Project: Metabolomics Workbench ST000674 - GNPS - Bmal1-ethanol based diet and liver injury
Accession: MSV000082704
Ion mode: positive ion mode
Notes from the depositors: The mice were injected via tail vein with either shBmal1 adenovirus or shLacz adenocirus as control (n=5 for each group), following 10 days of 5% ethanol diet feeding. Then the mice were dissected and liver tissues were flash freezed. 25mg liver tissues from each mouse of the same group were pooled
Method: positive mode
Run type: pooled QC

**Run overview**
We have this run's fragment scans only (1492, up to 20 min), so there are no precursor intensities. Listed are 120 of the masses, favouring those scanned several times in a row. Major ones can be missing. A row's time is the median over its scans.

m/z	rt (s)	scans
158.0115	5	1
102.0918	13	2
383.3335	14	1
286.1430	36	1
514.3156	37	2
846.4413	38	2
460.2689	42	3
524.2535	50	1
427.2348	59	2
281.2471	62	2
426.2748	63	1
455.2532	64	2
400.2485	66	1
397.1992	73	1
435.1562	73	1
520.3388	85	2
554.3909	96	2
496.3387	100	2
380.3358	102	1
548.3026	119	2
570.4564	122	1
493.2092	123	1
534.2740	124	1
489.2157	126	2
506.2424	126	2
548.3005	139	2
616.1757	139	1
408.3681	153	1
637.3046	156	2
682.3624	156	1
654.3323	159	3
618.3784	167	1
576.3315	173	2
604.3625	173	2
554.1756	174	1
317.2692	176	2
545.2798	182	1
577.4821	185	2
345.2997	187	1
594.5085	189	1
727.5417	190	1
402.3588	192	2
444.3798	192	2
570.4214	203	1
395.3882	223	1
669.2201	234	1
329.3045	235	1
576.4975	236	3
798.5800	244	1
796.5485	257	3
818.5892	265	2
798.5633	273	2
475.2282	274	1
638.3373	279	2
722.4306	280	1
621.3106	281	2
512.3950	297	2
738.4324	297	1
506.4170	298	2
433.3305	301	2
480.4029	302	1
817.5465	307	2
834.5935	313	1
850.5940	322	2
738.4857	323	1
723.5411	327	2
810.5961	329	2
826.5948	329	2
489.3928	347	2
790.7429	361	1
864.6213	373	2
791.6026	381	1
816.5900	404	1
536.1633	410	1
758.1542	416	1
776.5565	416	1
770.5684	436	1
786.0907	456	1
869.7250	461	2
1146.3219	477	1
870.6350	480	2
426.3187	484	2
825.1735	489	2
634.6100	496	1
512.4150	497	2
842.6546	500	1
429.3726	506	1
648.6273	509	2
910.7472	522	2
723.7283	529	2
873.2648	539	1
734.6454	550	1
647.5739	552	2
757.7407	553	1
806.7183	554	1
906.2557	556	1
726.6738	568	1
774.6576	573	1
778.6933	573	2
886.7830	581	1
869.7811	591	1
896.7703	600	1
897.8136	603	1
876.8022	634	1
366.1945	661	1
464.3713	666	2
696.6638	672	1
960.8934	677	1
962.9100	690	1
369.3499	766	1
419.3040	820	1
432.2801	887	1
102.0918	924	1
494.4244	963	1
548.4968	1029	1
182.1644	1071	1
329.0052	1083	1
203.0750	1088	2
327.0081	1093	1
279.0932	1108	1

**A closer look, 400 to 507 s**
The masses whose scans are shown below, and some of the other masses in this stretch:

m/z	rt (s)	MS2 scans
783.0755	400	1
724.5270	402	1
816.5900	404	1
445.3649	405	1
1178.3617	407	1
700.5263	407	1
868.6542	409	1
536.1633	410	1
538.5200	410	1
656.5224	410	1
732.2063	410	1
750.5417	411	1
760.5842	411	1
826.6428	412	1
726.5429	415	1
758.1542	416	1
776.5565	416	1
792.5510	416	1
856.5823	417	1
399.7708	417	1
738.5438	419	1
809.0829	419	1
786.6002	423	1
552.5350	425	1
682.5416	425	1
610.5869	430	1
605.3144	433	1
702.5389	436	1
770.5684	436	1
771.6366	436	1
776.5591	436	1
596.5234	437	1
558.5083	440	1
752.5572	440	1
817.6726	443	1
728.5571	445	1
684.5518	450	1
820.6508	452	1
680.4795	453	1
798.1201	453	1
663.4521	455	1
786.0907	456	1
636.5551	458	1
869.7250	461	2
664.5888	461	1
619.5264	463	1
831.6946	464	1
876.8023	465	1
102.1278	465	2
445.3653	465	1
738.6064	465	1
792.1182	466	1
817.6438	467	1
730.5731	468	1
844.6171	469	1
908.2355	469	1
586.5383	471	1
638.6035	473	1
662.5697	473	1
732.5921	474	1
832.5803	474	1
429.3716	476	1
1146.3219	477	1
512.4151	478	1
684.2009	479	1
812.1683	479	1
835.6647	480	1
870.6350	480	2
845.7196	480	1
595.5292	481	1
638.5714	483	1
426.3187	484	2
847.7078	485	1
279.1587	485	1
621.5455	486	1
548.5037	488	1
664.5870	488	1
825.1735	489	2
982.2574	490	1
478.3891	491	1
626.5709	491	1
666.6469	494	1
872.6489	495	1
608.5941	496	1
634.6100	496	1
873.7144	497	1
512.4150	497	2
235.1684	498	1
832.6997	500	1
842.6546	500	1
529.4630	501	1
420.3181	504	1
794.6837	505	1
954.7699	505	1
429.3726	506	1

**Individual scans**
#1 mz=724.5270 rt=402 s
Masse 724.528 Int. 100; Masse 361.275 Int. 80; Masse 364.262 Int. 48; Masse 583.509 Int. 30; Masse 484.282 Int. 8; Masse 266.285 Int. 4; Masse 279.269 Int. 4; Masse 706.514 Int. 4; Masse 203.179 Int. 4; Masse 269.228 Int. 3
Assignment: Mass differences fit C2H8NO4P to 583.509. Fragments: 583.509 C39H67O3+, 484.282 C25H43NO6P+, 364.262 C18H39NO4P+, 361.275 C23H37O3+. A weak lead: PE O-36:5, C41H74NO7P, [M+H]+.

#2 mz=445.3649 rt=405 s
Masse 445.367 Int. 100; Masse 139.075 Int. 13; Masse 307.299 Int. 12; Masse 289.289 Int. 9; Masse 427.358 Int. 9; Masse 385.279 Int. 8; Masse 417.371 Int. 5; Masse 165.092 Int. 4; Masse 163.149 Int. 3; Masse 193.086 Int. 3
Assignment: Mass differences fit CO to 417.371. Best ion formula, uncertain: C29H49O3+. A better scan would help confirm this.

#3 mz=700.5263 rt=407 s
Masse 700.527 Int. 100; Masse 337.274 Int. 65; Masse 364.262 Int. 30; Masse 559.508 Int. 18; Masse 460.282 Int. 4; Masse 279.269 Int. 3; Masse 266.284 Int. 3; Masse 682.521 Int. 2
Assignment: Mass differences fit C2H8NO4P to 559.508. Fragments: 559.508 C37H67O3+, 364.262 C18H39NO4P+, 337.274 C21H37O3+. A weak lead: PE O-34:3, C39H74NO7P, [M+H]+.

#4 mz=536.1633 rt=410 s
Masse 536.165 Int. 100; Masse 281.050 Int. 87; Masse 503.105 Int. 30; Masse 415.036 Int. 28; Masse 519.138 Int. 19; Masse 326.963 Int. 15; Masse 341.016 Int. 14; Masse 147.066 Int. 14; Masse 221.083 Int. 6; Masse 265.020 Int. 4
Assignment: Likely siloxane background ion.

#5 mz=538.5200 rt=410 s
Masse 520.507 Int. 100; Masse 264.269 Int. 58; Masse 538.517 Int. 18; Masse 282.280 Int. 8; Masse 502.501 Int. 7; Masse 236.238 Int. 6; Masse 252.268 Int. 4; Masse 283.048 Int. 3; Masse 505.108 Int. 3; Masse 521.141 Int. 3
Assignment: Assigned product ions: 520.507 C34H66NO2+, 502.501 C34H64NO+, 282.280 C18H36NO+, 264.269 C18H34N+. Level 3: Cer 18:1;O2/16:0 | C34H67NO3 | [M+H]+.

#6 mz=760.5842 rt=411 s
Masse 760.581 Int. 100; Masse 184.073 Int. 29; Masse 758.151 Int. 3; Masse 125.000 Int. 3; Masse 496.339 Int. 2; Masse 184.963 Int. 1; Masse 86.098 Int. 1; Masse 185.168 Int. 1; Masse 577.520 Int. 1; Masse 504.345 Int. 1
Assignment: Peaks explained: 496.339 C24H51NO7P+, 184.073 C5H15NO4P+, 125.000 C2H6O4P+. PC 34:1, C42H82NO8P, [M+H]+; phosphatidylcholine by its class-specific fragments.

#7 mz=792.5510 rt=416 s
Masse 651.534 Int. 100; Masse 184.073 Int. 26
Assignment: Mass differences fit C2H8NO4P to 651.534. The ion is C45H79NO8P+.

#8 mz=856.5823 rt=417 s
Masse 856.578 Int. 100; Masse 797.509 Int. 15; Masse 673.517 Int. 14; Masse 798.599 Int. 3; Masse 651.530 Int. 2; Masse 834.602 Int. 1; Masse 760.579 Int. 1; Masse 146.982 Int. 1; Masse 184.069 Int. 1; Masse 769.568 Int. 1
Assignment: Mass differences fit C3H9N to 797.509. Formula: undetermined. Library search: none. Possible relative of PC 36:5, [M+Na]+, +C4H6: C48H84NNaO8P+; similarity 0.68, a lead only.

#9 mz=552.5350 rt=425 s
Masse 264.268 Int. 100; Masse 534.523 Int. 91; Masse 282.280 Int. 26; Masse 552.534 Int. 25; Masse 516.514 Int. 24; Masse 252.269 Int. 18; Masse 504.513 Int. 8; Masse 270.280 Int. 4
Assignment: [M+H]+ of Cer 18:1;O2/17:0, C35H69NO3 (rule-based lipid annotation).

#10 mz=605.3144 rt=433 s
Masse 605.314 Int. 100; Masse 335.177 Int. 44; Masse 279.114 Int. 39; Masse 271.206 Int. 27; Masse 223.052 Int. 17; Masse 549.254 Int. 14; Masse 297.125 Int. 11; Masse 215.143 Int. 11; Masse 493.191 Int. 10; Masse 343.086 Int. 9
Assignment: Assigned product ions: 271.206 C19H27O+, 223.052 C11H12O3P+, 215.143 C15H19O+. Tentative: Bis (2,4-di-tert-butylphenyl) pentaerythritol diphosphite (C33H50O6P2, [M+H]+), CC(C)(C)c1ccc(OP2OCC3(CO2)COP(Oc2ccc(C(C)(C)C)cc2C(C)(C)C)OC3)c(C(C)(C)C)c1, or a close isomer.

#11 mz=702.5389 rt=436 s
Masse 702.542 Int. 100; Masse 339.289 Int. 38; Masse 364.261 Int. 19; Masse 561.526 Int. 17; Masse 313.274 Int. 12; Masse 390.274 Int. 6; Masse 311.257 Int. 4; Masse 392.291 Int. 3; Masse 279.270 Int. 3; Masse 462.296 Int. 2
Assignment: Ion C39H77NO7P+, likely [M+H]+ of C39H76NO7P; structure open. Class: Glycerophospholipids.

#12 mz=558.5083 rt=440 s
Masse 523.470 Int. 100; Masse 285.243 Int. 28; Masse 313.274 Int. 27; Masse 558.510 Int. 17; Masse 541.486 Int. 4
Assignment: Fragments: 541.486 C33H65O5+, 313.274 C19H37O3+, 285.243 C17H33O3+. DG 14:0_16:0, C33H64O5, [M+NH4]+; diacylglycerol by its class-specific fragments.

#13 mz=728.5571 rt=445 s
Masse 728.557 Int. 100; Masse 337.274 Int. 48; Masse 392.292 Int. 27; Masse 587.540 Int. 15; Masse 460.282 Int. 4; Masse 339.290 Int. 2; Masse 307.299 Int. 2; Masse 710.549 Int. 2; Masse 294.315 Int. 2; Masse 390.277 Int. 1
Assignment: Mass differences fit C2H8NO4P to 587.540. Fragments: 587.540 C39H71O3+, 460.282 C23H43NO6P+, 392.292 C20H43NO4P+, 339.290 C21H39O3+, 337.274 C21H37O3+, 307.299 C21H39O+. A weak lead: PE O-36:3, C41H78NO7P, [M+H]+.

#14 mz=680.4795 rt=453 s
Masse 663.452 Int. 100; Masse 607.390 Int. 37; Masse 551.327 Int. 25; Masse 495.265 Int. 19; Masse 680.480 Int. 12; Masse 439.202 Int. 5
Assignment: Fragments: 663.452 C42H64O4P+, 607.390 C38H56O4P+. Tentatively Tris(2,4-di-tert-butylphenyl)phosphate, CC(C)(C)c1ccc(OP(=O)(Oc2ccc(C(C)(C)C)cc2C(C)(C)C)Oc2ccc(C(C)(C)C)cc2C(C)(C)C)c(C(C)(C)C)c1 (C42H63O4P, [M+NH4]+). Class: Organic phosphoric acids and derivatives.
Chance of each structure for C42H63O4P [M+NH4]+:
- Tris(2,4-di-tert-butylphenyl)phosphate, CC(C)(C)c1ccc(OP(=O)(Oc2ccc(C(C)(C)C)cc2C(C)(C)C)Oc2ccc(C(C)(C)C)cc2C(C)(C)C)c(C(C)(C)C)c1 0.62
- tris(3,5-ditert-butylphenyl) phosphate, CC(C)(C)c1cc(OP(=O)(Oc2cc(C(C)(C)C)cc(C(C)(C)C)c2)Oc2cc(C(C)(C)C)cc(C(C)(C)C)c2)cc(C(C)(C)C)c1 0.04
- not listed 0.34

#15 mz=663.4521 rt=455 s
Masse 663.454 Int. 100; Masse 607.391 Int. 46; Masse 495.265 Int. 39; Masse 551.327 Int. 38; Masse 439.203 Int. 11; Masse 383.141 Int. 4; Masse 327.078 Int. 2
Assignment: Comes out with scan 14, and together they fit one molecule, C42H63O4P, as [M+NH4]+ there and [M+H]+ here. Fragment formulas: 607.391 C38H56O4P+, 551.327 C34H48O4P+, 495.265 C30H40O4P+, 439.203 C26H32O4P+. [M+H]+ of Tris(2,4-di-tert-butylphenyl)phosphate (C42H63O4P); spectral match. CC(C)(C)c1ccc(OP(=O)(Oc2ccc(C(C)(C)C)cc2C(C)(C)C)Oc2ccc(C(C)(C)C)cc2C(C)(C)C)c(C(C)(C)C)c1. Belongs to Organic acids and derivatives > Organic phosphoric acids and derivatives.

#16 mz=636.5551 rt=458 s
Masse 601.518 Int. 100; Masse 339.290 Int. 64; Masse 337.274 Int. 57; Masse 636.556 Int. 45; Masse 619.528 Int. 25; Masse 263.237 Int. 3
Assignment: Assigned product ions: 601.518 C39H69O4+, 339.290 C21H39O3+. Lipid: DG 18:1_18:2 (C39H70O5, [M+NH4]+). Chain lengths come from the fragments; sn-positions and double-bond positions are open.

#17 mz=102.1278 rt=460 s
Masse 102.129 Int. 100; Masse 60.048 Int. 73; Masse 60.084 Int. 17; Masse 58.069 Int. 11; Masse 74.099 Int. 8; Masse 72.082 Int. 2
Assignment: Best ion formula, uncertain: C6H16N+.

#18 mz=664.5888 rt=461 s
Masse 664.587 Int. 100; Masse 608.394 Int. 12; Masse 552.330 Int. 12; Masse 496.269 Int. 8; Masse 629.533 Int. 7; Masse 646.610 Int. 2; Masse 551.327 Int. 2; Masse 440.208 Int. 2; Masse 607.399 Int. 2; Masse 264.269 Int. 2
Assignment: The ion is C41H78NO5+. A better scan would help confirm this.

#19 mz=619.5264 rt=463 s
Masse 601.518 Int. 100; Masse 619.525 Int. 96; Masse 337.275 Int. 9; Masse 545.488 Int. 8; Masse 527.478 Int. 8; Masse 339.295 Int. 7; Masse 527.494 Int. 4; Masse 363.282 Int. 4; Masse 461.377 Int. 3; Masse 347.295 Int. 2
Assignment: Mass differences fit H2O to 601.518. Ranked ion formulas (unconfirmed): C34H71N2O7+, score 0.77. If right, neutral C34H70N2O7, [M+H]+. Under C34H71N2O7+: assigned ions: 601.518 C34H69N2O6+, 337.275 C21H37O3+. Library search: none.

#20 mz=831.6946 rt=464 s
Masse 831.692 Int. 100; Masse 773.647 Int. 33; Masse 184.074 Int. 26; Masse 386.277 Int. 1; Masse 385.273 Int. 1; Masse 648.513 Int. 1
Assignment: A weak lead: SM 42:1;O3, C47H95N2O7P, [M+H]+. A better scan would help confirm this.

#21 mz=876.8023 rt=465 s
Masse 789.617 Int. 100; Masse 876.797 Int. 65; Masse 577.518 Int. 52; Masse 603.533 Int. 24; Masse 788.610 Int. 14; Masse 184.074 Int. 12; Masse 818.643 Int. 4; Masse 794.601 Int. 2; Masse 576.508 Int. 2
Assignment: Assigned ions: 603.533 C39H71O4+, 577.518 C37H69O4+. [M+NH4]+ of TG 52:2, C55H102O6 (rule-based lipid annotation).

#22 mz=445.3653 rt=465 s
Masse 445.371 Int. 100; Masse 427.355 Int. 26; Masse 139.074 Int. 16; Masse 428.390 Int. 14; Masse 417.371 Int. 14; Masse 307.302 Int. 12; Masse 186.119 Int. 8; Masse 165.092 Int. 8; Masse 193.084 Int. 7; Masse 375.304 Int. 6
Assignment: Mass differences fit H2O to 427.355, CO to 417.371. Best ion formula, uncertain: C29H49O3+. A better scan would help confirm this.

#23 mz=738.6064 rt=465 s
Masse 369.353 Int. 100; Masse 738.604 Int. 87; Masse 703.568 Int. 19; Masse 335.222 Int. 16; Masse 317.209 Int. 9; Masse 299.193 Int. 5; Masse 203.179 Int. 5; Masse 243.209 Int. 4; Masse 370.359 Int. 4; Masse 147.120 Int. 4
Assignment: Fragment formulas: 703.568 C47H75O4+, 369.353 C27H45+, 335.222 C20H31O4+, 203.179 C15H23+. Tentatively CCCCCC(O)C=CC1C(O)CC(=O)C1CC=CCCCC(=O)OC1CCC2(C)C(=CCC3C2CCC2(C)C(C(C)CCCC(C)C)CCC32)C1 or a related isomer (C47H76O5, [M+NH4]+). Class: Steroids and steroid derivatives.
Chance of each structure for C47H76O5 [M+NH4]+:
- CCCCCC(O)C=CC1C(O)CC(=O)C1CC=CCCCC(=O)OC1CCC2(C)C(=CCC3C2CCC2(C)C(C(C)CCCC(C)C)CCC32)C1 0.30
- not listed 0.70

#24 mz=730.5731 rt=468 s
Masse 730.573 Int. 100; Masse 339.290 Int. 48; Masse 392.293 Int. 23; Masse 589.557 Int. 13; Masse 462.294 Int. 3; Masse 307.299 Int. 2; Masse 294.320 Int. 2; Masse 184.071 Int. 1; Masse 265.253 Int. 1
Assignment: Mass differences fit C2H8NO4P to 589.557. A weak lead: PE O-36:2, C41H80NO7P, [M+H]+.

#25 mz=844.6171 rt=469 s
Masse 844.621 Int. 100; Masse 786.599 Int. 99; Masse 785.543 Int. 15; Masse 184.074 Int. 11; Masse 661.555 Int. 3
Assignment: Mass differences fit C3H9N to 785.543. Ion C48H88NNaO7P+, likely [M+Na]+ of C48H88NO7P; structure open. Class: Glycerophospholipids.

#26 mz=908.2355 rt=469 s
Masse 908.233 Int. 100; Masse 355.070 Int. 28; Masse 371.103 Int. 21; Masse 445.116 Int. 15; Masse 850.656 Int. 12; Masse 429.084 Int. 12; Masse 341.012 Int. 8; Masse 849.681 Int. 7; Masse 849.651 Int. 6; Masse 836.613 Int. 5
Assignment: Likely siloxane background ion. A better scan would help confirm this.

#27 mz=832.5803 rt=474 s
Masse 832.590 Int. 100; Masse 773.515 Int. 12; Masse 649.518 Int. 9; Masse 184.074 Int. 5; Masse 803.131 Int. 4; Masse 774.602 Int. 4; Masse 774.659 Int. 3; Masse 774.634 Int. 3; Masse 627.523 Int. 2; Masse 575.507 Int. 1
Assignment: Fragments: 773.515 C45H74O8P+, 575.507 C37H67O4+, 184.074 C5H15NO4P+. A weak lead: PC 40:7, C48H82NO8P, [M+H]+.

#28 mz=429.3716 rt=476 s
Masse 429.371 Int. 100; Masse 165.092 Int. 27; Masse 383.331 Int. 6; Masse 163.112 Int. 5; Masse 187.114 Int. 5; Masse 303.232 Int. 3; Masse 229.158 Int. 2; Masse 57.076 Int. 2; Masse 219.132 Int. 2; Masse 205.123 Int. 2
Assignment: Mass differences fit C2H6O to 383.331. Fragment formulas: 383.331 C27H43O+, 303.232 C20H31O2+, 165.092 C10H13O2+, 163.112 C11H15O+. Best ion formula, uncertain: C29H49O2+.
Chance of each structure for C29H48O2 [M+H]+:
- Cc1c(C)c2c(c(C)c1O)CCC(C)(C=CCC(C)CCCC(C)CCCC(C)C)O2 0.26
- C=C(C)C(CCC(C)CCCC(C)C)CCC1(C)CCc2c(C)c(O)c(C)c(C)c2O1 0.03
- Cc1c(C)c2c(c(C)c1O)CCC(C)(CCCC(C)CCCC(C)CCC1CC1C)O2 0.03
- not listed 0.68

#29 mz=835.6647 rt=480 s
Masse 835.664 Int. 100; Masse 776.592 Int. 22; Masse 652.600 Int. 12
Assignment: Mass differences fit C3H9N to 776.592. Ion C47H93N2NaO6P+, likely [M+Na]+ of C47H93N2O6P; structure open.

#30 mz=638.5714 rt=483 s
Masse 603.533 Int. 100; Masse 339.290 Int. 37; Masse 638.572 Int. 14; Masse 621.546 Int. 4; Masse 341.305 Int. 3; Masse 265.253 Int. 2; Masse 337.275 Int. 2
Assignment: Fragments: 621.546 C39H73O5+, 603.533 C39H71O4+, 339.290 C21H39O3+. Lipid: DG 18:1_18:1 (C39H72O5, [M+NH4]+).

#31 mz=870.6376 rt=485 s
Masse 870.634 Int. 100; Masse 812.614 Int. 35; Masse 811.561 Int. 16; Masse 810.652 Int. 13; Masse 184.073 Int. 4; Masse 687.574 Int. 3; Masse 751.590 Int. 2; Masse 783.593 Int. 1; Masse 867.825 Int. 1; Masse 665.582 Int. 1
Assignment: Probably PC O-42:6, C50H90NO7P, as [M+Na]+.

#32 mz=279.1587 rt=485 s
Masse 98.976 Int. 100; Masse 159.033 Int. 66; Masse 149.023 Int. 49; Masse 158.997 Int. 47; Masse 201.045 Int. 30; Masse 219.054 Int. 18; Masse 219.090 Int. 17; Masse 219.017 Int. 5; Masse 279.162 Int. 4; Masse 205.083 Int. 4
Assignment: Likely calcium adduct ion: CaC10H27N2O4+.

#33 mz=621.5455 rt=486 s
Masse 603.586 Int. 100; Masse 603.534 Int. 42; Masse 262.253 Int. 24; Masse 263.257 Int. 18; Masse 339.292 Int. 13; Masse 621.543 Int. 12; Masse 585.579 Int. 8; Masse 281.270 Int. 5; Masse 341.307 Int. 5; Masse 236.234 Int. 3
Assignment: Appears at about the same time as scan 30, and together they fit one molecule, C39H72O5, as [M+NH4]+ there and [M+H]+ here. So this ion is probably C39H73O5+.

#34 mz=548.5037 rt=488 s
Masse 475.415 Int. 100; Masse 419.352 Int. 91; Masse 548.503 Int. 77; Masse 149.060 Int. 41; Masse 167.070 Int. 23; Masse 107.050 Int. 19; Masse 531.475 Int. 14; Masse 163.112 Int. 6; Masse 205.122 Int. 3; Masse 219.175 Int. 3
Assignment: [M+NH4]+ of C35H62O3; probably Irganox 1076, CCCCCCCCCCCCCCCCCCOC(=O)CCc1cc(C(C)(C)C)c(O)c(C(C)(C)C)c1 or a near isomer. Class: Fatty Acyls.
Chance of each structure for C35H62O3 [M+NH4]+:
- Irganox 1076, CCCCCCCCCCCCCCCCCCOC(=O)CCc1cc(C(C)(C)C)c(O)c(C(C)(C)C)c1 0.39
- octadecyl 3-(2,3-ditert-butyl-4-hydroxyphenyl)propanoate, CCCCCCCCCCCCCCCCCCOC(=O)CCc1ccc(O)c(C(C)(C)C)c1C(C)(C)C 0.03
- not listed 0.58

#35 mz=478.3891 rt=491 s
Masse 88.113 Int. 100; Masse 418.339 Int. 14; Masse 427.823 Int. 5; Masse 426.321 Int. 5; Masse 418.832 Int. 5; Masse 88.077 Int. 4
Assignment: Ranked ion formulas (unconfirmed): C29H52NO4+, score 0.66. If right, neutral C29H51NO4, [M+H]+. Under C29H52NO4+: fragment formulas: 88.113 C5H14N+, 88.077 C4H10NO+. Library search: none.

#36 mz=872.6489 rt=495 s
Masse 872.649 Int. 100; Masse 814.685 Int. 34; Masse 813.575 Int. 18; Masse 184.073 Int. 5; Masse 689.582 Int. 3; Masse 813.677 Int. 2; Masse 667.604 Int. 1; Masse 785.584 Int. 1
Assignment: Mass differences fit C3H9N to 813.575. The ion is C50H92NNaO7P+.

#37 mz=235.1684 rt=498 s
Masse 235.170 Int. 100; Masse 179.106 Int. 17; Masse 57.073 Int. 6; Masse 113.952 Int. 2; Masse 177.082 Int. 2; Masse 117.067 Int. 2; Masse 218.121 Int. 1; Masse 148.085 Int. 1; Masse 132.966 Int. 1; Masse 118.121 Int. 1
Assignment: Mass differences fit C4H8 to 179.106. Best ion formula, uncertain: C15H23O2+.

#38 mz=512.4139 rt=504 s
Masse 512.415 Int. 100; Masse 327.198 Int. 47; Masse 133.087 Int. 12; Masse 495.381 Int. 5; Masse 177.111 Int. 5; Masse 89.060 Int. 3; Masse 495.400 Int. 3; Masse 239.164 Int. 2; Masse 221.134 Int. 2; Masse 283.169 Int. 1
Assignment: By mass alone: 133.087 C6H13O3+, 89.060 C4H9O2+. Often a marker: 133.087 (polyethylene glycol unit); isomers are possible. Formula: undetermined. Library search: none.

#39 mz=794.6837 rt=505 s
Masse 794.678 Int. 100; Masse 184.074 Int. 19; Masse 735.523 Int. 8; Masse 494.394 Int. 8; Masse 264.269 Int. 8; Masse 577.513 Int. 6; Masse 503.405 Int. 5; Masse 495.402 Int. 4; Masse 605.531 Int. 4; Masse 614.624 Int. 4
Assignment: Mass differences fit C6H12O6 to 614.624. Formula: undetermined. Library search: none.

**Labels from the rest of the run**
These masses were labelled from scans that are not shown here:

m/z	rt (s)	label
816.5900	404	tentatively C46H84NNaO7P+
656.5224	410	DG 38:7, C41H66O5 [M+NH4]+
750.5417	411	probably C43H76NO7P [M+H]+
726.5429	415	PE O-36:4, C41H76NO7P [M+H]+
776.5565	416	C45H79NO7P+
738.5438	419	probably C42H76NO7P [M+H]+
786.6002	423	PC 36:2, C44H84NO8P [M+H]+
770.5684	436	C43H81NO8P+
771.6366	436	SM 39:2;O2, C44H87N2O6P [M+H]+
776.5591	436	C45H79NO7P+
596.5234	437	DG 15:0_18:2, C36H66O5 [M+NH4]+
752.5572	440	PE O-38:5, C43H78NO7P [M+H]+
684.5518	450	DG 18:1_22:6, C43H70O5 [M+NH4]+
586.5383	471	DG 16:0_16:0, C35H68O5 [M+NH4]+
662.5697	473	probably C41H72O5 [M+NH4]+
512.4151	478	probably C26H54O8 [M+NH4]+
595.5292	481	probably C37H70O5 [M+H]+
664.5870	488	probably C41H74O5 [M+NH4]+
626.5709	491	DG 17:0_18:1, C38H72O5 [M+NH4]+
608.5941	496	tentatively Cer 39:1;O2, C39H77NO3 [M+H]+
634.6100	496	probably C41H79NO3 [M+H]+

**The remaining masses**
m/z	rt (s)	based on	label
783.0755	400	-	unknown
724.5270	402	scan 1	tentatively PE O-36:5, C41H74NO7P [M+H]+
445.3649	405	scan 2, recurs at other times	tentatively C29H49O3+ (perhaps background, or a peak's tail)
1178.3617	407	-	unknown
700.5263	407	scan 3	tentatively PE O-34:3, C39H74NO7P [M+H]+
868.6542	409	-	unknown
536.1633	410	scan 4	probably a siloxane background ion
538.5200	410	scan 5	Cer 18:1;O2/16:0, C34H67NO3 [M+H]+
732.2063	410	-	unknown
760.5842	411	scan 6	PC 34:1, C42H82NO8P [M+H]+
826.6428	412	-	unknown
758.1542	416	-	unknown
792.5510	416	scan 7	probably C45H79NO8P+
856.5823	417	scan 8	unknown
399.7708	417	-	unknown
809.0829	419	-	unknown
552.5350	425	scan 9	Cer 18:1;O2/17:0, C35H69NO3 [M+H]+
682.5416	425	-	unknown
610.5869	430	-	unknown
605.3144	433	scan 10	tentatively Bis (2,4-di-tert-butylphenyl) pentaerythritol diphosphite or an isomer, C33H50O6P2 [M+H]+, usually a lab contaminant
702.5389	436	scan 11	probably C39H76NO7P [M+H]+
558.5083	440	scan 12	DG 14:0_16:0, C33H64O5 [M+NH4]+
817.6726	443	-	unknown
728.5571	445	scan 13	tentatively PE O-36:3, C41H78NO7P [M+H]+
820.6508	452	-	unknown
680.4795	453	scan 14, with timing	probably [M+NH4]+ of the molecule that gives 663.4521 (putatively Tris(2,4-di-tert-butylphenyl)phosphate), usually a lab contaminant
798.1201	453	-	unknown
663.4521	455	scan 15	putatively Tris(2,4-di-tert-butylphenyl)phosphate, C42H63O4P [M+H]+, usually a lab contaminant
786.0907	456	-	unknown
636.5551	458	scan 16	DG 18:1_18:2, C39H70O5 [M+NH4]+
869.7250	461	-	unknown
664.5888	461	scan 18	probably C41H78NO5+
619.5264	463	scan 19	unknown
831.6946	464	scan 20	tentatively SM 42:1;O3, C47H95N2O7P [M+H]+
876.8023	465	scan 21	TG 52:2, C55H102O6 [M+NH4]+
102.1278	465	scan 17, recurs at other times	tentatively C6H16N+ (perhaps background, or a peak's tail)
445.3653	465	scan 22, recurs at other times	tentatively C29H49O3+ (perhaps background, or a peak's tail)
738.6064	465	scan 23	tentatively CCCCCC(O)C=CC1C(O)CC(=O)C1CC=CCCCC(=O)OC1CCC2(C)C(=CCC3C2CCC2(C)C(C(C)CCCC(C)C)CCC32)C1 or an isomer, C47H76O5 [M+NH4]+
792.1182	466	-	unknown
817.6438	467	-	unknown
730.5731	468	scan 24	tentatively PE O-36:2, C41H80NO7P [M+H]+
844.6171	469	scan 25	probably C48H88NO7P [M+Na]+
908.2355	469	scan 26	probably a siloxane background ion
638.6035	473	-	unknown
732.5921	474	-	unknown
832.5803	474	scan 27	tentatively PC 40:7, C48H82NO8P [M+H]+
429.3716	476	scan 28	tentatively C29H49O2+
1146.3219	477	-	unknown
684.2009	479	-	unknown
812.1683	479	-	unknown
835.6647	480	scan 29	probably C47H93N2O6P [M+Na]+
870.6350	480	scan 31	likely PC O-42:6, C50H90NO7P [M+Na]+
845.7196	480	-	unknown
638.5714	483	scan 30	DG 18:1_18:1, C39H72O5 [M+NH4]+
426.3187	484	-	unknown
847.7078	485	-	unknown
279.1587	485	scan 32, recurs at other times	probably a calcium adduct ion (perhaps background, or a peak's tail)
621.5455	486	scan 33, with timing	probably [M+H]+ of the molecule that gives 638.5714 (DG 18:1_18:1)
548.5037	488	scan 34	likely Irganox 1076 or an isomer, C35H62O3 [M+NH4]+, usually a lab contaminant
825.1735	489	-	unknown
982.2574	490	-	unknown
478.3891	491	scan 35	unknown
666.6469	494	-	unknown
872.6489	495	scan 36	probably C50H92NNaO7P+
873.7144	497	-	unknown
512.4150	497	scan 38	unknown
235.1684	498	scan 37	tentatively C15H23O2+
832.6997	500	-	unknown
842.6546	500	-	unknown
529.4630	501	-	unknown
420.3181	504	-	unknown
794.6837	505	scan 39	unknown
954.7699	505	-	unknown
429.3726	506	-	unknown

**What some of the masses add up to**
- At 455 s, 2 masses probably come from one molecule, putatively Tris(2,4-di-tert-butylphenyl)phosphate (C42H63O4P), usually a lab contaminant: 663.4521 [M+H]+ and 680.4795 [M+NH4]+.
- At 483 s, 2 masses probably come from one molecule, DG 18:1_18:1 (C39H72O5): 638.5714 [M+NH4]+ and 621.5455 [M+H]+.